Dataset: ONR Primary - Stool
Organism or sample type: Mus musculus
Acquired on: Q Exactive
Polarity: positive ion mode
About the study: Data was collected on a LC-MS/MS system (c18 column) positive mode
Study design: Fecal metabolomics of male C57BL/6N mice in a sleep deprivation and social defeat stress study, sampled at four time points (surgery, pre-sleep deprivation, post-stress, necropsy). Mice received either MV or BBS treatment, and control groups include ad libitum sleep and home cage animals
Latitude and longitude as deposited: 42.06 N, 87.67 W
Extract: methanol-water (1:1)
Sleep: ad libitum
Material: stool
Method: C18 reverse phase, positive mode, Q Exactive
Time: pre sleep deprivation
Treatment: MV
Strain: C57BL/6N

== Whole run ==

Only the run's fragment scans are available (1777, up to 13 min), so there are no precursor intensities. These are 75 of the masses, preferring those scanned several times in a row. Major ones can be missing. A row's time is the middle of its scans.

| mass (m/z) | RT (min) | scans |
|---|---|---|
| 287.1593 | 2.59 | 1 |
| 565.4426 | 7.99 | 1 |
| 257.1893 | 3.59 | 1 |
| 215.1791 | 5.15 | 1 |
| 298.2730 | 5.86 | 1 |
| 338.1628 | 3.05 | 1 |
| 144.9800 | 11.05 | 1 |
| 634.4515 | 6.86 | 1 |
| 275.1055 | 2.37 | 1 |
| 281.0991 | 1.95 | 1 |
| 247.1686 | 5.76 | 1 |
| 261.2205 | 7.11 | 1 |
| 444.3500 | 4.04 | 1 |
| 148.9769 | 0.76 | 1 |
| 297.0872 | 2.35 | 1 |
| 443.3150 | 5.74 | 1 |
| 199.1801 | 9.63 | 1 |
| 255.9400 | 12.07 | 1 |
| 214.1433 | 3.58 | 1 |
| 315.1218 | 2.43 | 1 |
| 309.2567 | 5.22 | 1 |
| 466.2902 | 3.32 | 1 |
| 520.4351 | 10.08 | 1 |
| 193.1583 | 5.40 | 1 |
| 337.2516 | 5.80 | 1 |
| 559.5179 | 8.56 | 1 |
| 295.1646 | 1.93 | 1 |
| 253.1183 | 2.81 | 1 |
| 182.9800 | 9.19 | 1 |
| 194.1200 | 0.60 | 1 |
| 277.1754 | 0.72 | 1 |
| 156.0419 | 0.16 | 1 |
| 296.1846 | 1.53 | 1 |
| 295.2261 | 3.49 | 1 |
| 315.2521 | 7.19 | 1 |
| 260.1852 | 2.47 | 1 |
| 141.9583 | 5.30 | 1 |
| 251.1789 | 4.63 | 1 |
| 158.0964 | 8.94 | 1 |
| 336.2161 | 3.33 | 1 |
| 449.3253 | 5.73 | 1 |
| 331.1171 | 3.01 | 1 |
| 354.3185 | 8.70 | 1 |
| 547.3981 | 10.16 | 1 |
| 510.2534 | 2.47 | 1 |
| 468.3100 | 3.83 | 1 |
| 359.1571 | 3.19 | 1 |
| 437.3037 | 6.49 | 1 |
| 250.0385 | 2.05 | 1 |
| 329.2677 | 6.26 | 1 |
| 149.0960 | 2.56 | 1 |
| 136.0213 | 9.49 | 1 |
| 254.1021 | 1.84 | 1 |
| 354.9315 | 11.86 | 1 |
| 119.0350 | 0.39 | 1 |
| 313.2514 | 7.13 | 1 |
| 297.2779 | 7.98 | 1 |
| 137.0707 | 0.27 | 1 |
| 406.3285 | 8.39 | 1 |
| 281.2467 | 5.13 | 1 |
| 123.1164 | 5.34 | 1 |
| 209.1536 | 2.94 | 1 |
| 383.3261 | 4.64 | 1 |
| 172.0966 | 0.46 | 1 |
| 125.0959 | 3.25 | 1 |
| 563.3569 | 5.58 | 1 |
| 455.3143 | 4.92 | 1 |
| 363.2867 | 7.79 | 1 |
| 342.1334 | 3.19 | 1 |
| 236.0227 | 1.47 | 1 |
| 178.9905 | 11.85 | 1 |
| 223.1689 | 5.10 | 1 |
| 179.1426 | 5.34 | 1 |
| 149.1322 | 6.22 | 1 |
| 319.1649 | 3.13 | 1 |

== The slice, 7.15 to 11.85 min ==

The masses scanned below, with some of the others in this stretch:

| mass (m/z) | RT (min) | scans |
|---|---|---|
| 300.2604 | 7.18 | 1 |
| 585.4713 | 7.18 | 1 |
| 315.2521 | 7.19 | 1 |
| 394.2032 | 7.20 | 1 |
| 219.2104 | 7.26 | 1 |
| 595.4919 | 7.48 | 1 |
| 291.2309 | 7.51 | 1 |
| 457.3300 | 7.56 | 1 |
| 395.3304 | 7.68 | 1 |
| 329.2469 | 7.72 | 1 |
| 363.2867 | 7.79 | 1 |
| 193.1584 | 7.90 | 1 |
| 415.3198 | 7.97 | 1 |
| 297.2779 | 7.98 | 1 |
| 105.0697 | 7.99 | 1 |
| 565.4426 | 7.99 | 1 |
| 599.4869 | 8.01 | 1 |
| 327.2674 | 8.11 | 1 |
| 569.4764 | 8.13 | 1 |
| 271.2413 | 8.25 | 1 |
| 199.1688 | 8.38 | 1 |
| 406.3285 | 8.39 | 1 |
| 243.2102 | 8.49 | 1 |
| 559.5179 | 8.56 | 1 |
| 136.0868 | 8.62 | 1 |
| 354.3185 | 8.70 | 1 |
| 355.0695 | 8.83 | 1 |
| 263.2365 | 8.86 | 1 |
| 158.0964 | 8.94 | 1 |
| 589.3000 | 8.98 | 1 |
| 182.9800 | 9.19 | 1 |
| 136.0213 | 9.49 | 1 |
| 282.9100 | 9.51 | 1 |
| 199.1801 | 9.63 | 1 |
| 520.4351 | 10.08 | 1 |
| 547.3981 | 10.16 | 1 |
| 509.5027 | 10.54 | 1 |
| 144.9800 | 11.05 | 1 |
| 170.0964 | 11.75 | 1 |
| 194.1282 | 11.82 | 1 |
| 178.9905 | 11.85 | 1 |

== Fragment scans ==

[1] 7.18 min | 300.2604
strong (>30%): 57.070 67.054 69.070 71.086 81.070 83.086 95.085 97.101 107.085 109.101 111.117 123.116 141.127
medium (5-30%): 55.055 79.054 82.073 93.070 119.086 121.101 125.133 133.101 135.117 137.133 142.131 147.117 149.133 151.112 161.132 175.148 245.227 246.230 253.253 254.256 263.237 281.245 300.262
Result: Likely formula C18H34O3 ([M+H]+, ion C18H35O3+). The selected precursor is its M+1 isotope peak. (p = 0.71)

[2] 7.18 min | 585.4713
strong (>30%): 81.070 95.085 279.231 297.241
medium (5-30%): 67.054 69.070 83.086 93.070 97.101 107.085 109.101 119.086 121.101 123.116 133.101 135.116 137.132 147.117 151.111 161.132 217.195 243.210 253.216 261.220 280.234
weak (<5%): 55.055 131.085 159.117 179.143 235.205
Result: Best ion formula, uncertain: C34H65O7+.
Peak assignments: m/z 297.241 C18H33O3+ | m/z 279.231 C18H31O2+ | m/z 261.220 C18H29O+ | m/z 253.216 C16H29O2+ | m/z 243.210 C18H27+ | m/z 217.195 C16H25+ | m/z 161.132 C12H17+ | m/z 151.111 C10H15O+ | m/z 147.117 C11H15+ | m/z 137.132 C10H17+ | m/z 135.116 C10H15+ | m/z 133.101 C10H13+ | m/z 123.116 C9H15+ | m/z 121.101 C9H13+ | m/z 119.086 C9H11+ | m/z 109.101 C8H13+ | m/z 107.085 C8H11+ | m/z 97.101 C7H13+ | m/z 95.085 C7H11+ | m/z 93.070 C7H9+ | m/z 83.086 C6H11+ | m/z 81.070 C6H9+ | m/z 69.070 C5H9+ | m/z 67.054 C5H7+

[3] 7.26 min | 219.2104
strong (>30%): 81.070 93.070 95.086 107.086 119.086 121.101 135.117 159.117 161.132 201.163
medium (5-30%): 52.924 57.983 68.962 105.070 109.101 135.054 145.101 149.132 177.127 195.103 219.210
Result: Composition C16H27+; not identified further. (p = 0.93).
Peak assignments: m/z 219.210 C16H27+ (precursor) | m/z 161.132 C12H17+ (C4H10 lost) | m/z 149.132 C11H17+ (C5H10 lost) | m/z 135.117 C10H15+ (C6H12 lost) | m/z 121.101 C9H13+ (C7H14 lost) | m/z 119.086 C9H11+ | m/z 109.101 C8H13+ | m/z 107.086 C8H11+ | m/z 105.070 C8H9+ | m/z 95.086 C7H11+ | m/z 93.070 C7H9+ | m/z 81.070 C6H9+

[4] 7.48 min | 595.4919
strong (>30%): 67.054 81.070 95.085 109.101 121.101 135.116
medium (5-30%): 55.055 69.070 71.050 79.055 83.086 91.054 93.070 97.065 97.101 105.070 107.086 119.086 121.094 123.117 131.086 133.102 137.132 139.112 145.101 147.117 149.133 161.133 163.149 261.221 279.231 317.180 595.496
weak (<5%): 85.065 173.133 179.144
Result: Best ion formula, uncertain: C36H67O6+.
Peak assignments: m/z 595.496 C36H67O6+ (precursor) | m/z 279.231 C18H31O2+ | m/z 261.221 C18H29O+ | m/z 173.133 C13H17+ | m/z 163.149 C12H19+ | m/z 161.133 C12H17+ | m/z 149.133 C11H17+ | m/z 147.117 C11H15+ | m/z 145.101 C11H13+ | m/z 139.112 C9H15O+ | m/z 137.132 C10H17+ | m/z 135.116 C10H15+ | m/z 133.102 C10H13+ | m/z 131.086 C10H11+ | m/z 123.117 C9H15+ | m/z 121.101 C9H13+ | m/z 119.086 C9H11+ | m/z 109.101 C8H13+ | m/z 107.086 C8H11+ | m/z 105.070 C8H9+ | m/z 97.101 C7H13+ | m/z 97.065 C6H9O+ | m/z 95.085 C7H11+ | m/z 93.070 C7H9+ | m/z 91.054 C7H7+ | m/z 85.065 C5H9O+ | m/z 83.086 C6H11+ | m/z 81.070 C6H9+ | m/z 79.055 C6H7+ | m/z 71.050 C4H7O+ | m/z 69.070 C5H9+ | m/z 67.054 C5H7+ | m/z 55.055 C4H7+

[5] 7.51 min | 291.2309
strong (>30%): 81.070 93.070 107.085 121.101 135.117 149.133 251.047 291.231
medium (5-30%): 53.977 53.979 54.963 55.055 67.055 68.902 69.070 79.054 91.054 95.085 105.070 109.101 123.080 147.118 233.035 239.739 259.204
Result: Composition C19H31O2+; not identified further. (p = 0.99).
Peak assignments: m/z 291.231 C19H31O2+ (precursor) | m/z 259.204 C18H27O+ (CH4O lost) | m/z 149.133 C11H17+ | m/z 135.117 C10H15+ | m/z 123.080 C8H11O+ | m/z 121.101 C9H13+ | m/z 109.101 C8H13+ | m/z 107.085 C8H11+ | m/z 105.070 C8H9+ | m/z 95.085 C7H11+ | m/z 93.070 C7H9+ | m/z 91.054 C7H7+ | m/z 81.070 C6H9+ | m/z 79.054 C6H7+ | m/z 69.070 C5H9+ | m/z 67.055 C5H7+ | m/z 55.055 C4H7+

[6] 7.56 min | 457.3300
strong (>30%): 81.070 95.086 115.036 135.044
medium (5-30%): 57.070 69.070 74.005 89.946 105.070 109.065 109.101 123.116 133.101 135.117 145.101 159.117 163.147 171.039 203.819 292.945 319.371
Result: Best ion formula, uncertain: C29H45O4+. (p = 0.62).
Peak assignments: m/z 163.147 C12H19+ | m/z 159.117 C12H15+ | m/z 145.101 C11H13+ | m/z 135.117 C10H15+ | m/z 135.044 C8H7O2+ | m/z 133.101 C10H13+ | m/z 123.116 C9H15+ | m/z 109.101 C8H13+ | m/z 109.065 C7H9O+ | m/z 105.070 C8H9+ | m/z 95.086 C7H11+ | m/z 81.070 C6H9+ | m/z 69.070 C5H9+ | m/z 57.070 C4H9+

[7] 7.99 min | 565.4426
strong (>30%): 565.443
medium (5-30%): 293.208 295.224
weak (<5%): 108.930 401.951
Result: Best ion formula, uncertain: C32H62NaO6+. (p = 0.85).
Possible structures for C32H62O6 [M+Na]+ (probability): ditetradecyl (2R,3R)-2,3-dihydroxybutanedioate, CCCCCCCCCCCCCCOC(=O)C(O)C(O)C(=O)OCCCCCCCCCCCCCC: 0.42 | none of these: 0.58
Peak assignments: m/z 565.443 C32H62NaO6+ (precursor) | m/z 295.224 C16H32NaO3+ | m/z 293.208 C16H30NaO3+

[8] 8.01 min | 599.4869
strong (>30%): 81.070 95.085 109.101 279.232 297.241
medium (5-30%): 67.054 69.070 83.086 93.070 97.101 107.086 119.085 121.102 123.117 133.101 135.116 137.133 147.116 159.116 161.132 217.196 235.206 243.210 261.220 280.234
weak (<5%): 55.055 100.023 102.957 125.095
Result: Best ion formula, uncertain: C35H67O7+.
Peak assignments: m/z 297.241 C18H33O3+ | m/z 279.232 C18H31O2+ | m/z 261.220 C18H29O+ | m/z 243.210 C18H27+ | m/z 235.206 C16H27O+ | m/z 217.196 C16H25+ | m/z 161.132 C12H17+ | m/z 159.116 C12H15+ | m/z 147.116 C11H15+ | m/z 137.133 C10H17+ | m/z 135.116 C10H15+ | m/z 133.101 C10H13+ | m/z 125.095 C8H13O+ | m/z 123.117 C9H15+ | m/z 121.102 C9H13+ | m/z 119.085 C9H11+ | m/z 109.101 C8H13+ | m/z 107.086 C8H11+ | m/z 97.101 C7H13+ | m/z 95.085 C7H11+ | m/z 93.070 C7H9+ | m/z 83.086 C6H11+ | m/z 81.070 C6H9+ | m/z 69.070 C5H9+ | m/z 67.054 C5H7+ | m/z 55.055 C4H7+

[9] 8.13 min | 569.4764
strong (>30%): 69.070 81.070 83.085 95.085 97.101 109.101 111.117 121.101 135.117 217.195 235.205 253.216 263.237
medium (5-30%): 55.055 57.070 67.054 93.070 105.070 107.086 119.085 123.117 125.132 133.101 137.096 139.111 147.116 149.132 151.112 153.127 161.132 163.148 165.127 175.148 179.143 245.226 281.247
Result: Best ion formula, uncertain: C34H65O6+. (p = 0.85).
Peak assignments: m/z 281.247 C18H33O2+ | m/z 263.237 C18H31O+ | m/z 253.216 C16H29O2+ | m/z 245.226 C18H29+ | m/z 235.205 C16H27O+ | m/z 217.195 C16H25+ | m/z 179.143 C12H19O+ | m/z 175.148 C13H19+ | m/z 165.127 C11H17O+ | m/z 163.148 C12H19+ | m/z 161.132 C12H17+ | m/z 153.127 C10H17O+ | m/z 151.112 C10H15O+ | m/z 149.132 C11H17+ | m/z 147.116 C11H15+ | m/z 139.111 C9H15O+ | m/z 137.096 C9H13O+ | m/z 135.117 C10H15+ | m/z 133.101 C10H13+ | m/z 125.132 C9H17+ | m/z 123.117 C9H15+ | m/z 121.101 C9H13+ | m/z 119.085 C9H11+ | m/z 111.117 C8H15+ | m/z 109.101 C8H13+ | m/z 107.086 C8H11+ | m/z 105.070 C8H9+ | m/z 97.101 C7H13+ | m/z 95.085 C7H11+ | m/z 93.070 C7H9+ | m/z 83.085 C6H11+ | m/z 81.070 C6H9+ | m/z 69.070 C5H9+ | m/z 67.054 C5H7+ | m/z 57.070 C4H9+ | m/z 55.055 C4H7+

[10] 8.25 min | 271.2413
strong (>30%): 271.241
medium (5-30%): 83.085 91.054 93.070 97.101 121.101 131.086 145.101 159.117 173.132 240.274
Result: Likely the lipid FA 20:3 (C20H34O2, [M+H-2H2O]+). (p = 0.75).
Peak assignments: m/z 271.241 C20H31+ (precursor) | m/z 173.132 C13H17+ (C7H14 lost) | m/z 159.117 C12H15+ | m/z 145.101 C11H13+ | m/z 131.086 C10H11+ | m/z 121.101 C9H13+ | m/z 97.101 C7H13+ | m/z 93.070 C7H9+ | m/z 91.054 C7H7+ | m/z 83.085 C6H11+

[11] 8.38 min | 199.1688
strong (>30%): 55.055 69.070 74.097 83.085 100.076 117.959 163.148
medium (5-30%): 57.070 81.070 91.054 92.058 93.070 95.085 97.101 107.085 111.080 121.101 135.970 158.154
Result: Composition C12H23O2+; not identified further. (p = 1.00).
Peak assignments: m/z 163.148 C12H19+ (2 H2O lost) | m/z 121.101 C9H13+ | m/z 111.080 C7H11O+ (C5H12O lost) | m/z 107.085 C8H11+ | m/z 97.101 C7H13+ | m/z 95.085 C7H11+ | m/z 93.070 C7H9+ | m/z 91.054 C7H7+ | m/z 83.085 C6H11+ | m/z 81.070 C6H9+ | m/z 69.070 C5H9+ | m/z 57.070 C4H9+ | m/z 55.055 C4H7+

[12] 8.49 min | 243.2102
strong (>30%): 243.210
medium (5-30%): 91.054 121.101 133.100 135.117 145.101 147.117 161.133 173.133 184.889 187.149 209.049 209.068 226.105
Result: Best ion formula, uncertain: C18H27+. (p = 0.90).
Peak assignments: m/z 243.210 C18H27+ (precursor) | m/z 187.149 C14H19+ (C4H8 lost) | m/z 173.133 C13H17+ (C5H10 lost) | m/z 161.133 C12H17+ (C6H10 lost) | m/z 147.117 C11H15+ (C7H12 lost) | m/z 145.101 C11H13+ (C7H14 lost) | m/z 135.117 C10H15+ | m/z 133.100 C10H13+ | m/z 121.101 C9H13+ | m/z 91.054 C7H7+

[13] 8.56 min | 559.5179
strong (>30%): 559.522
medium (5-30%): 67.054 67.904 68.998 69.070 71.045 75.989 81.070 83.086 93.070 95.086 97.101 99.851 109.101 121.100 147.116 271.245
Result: By mass alone: 147.116 C11H15+, 121.100 C9H13+, 109.101 C8H13+, 97.101 C7H13+, 95.086 C7H11+, 93.070 C7H9+, 83.086 C6H11+, 81.070 C6H9+, 69.070 C5H9+, 67.054 C5H7+.

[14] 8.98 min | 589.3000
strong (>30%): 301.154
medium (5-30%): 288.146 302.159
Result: Likely formula C33H40N4O6 ([M+H]+, ion C33H41N4O6+). (p = 0.76).
Possible structures for C33H40N4O6 [M+H]+ (probability): CCC1=C(C)C(=Cc2[nH]c(Cc3[nH]c(C=C4NC(=O)C(CC)=C4C)c(C)c3CCC(=O)O)c(CCC(=O)O)c2C)NC1=O: 0.25 | CCC1=C(C)C(=Cc2[nH]c(Cc3[nH]c(C=C4NC(=O)C(C)=C4CC)c(C)c3CCC(=O)O)c(CCC(=O)O)c2C)NC1=O: 0.20 | CCC1=C(C)C(=O)N=C1Cc1[nH]c(Cc2[nH]c(CC3=NC(=O)C(C)=C3CC)c(C)c2CCC(=O)O)c(CCC(=O)O)c1C: 0.06 | CCC1=C(C)C(=O)NC1=Cc1[nH]c(Cc2[nH]c(CC3=NC(=O)C(C)=C3CC)c(CCC(=O)O)c2C)c(C)c1CCC(=O)O: 0.04 | none of these: 0.45
Peak assignments: m/z 301.154 C17H21N2O3+ | m/z 288.146 C16H20N2O3+•

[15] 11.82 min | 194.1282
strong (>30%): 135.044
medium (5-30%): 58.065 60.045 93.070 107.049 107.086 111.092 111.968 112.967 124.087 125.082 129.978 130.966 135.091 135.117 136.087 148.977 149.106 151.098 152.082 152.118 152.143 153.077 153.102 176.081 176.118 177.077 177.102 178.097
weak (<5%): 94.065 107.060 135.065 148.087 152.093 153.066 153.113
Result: Best ion formula, uncertain: C10H16N3O+.

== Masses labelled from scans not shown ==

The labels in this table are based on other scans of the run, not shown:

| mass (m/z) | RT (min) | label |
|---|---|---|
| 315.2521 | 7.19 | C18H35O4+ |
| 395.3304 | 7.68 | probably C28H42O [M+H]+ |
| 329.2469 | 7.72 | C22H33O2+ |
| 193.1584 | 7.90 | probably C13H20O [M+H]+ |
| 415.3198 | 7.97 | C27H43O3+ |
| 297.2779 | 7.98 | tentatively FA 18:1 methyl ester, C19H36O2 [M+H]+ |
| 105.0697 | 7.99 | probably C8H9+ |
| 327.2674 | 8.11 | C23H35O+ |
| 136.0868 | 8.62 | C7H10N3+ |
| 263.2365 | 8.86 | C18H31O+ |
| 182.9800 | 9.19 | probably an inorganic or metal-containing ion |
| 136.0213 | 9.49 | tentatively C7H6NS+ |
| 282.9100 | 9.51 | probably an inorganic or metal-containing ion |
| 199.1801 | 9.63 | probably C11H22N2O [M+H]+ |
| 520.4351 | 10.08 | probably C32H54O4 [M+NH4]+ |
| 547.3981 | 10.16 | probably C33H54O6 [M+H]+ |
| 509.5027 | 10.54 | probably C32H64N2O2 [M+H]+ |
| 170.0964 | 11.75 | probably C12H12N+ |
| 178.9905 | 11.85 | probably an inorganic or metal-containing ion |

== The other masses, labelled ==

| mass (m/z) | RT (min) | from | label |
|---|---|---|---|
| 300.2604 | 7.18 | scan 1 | perhaps an isotope peak of C18H35O3+ |
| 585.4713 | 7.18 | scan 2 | tentatively C34H65O7+ |
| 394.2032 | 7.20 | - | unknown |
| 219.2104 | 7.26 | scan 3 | C16H27+ |
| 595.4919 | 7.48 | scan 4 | tentatively C36H67O6+ |
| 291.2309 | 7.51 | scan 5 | C19H31O2+ |
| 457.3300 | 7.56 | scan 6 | tentatively C29H45O4+ |
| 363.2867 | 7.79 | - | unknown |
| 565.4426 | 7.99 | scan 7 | tentatively C32H62NaO6+ |
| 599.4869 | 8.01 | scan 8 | tentatively C35H67O7+ |
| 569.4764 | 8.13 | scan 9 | tentatively C34H65O6+ |
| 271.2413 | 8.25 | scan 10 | likely FA 20:3, C20H34O2 [M+H-2H2O]+ |
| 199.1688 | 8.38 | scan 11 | C12H23O2+ |
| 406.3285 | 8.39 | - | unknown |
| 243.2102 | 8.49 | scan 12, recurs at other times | tentatively C18H27+ (perhaps background, or a peak's tail) |
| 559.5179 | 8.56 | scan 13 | unknown |
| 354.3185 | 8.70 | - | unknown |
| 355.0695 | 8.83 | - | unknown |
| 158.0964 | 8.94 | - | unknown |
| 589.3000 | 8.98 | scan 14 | probably C33H40N4O6 [M+H]+ |
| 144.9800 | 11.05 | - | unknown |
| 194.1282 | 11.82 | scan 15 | tentatively C10H16N3O+ |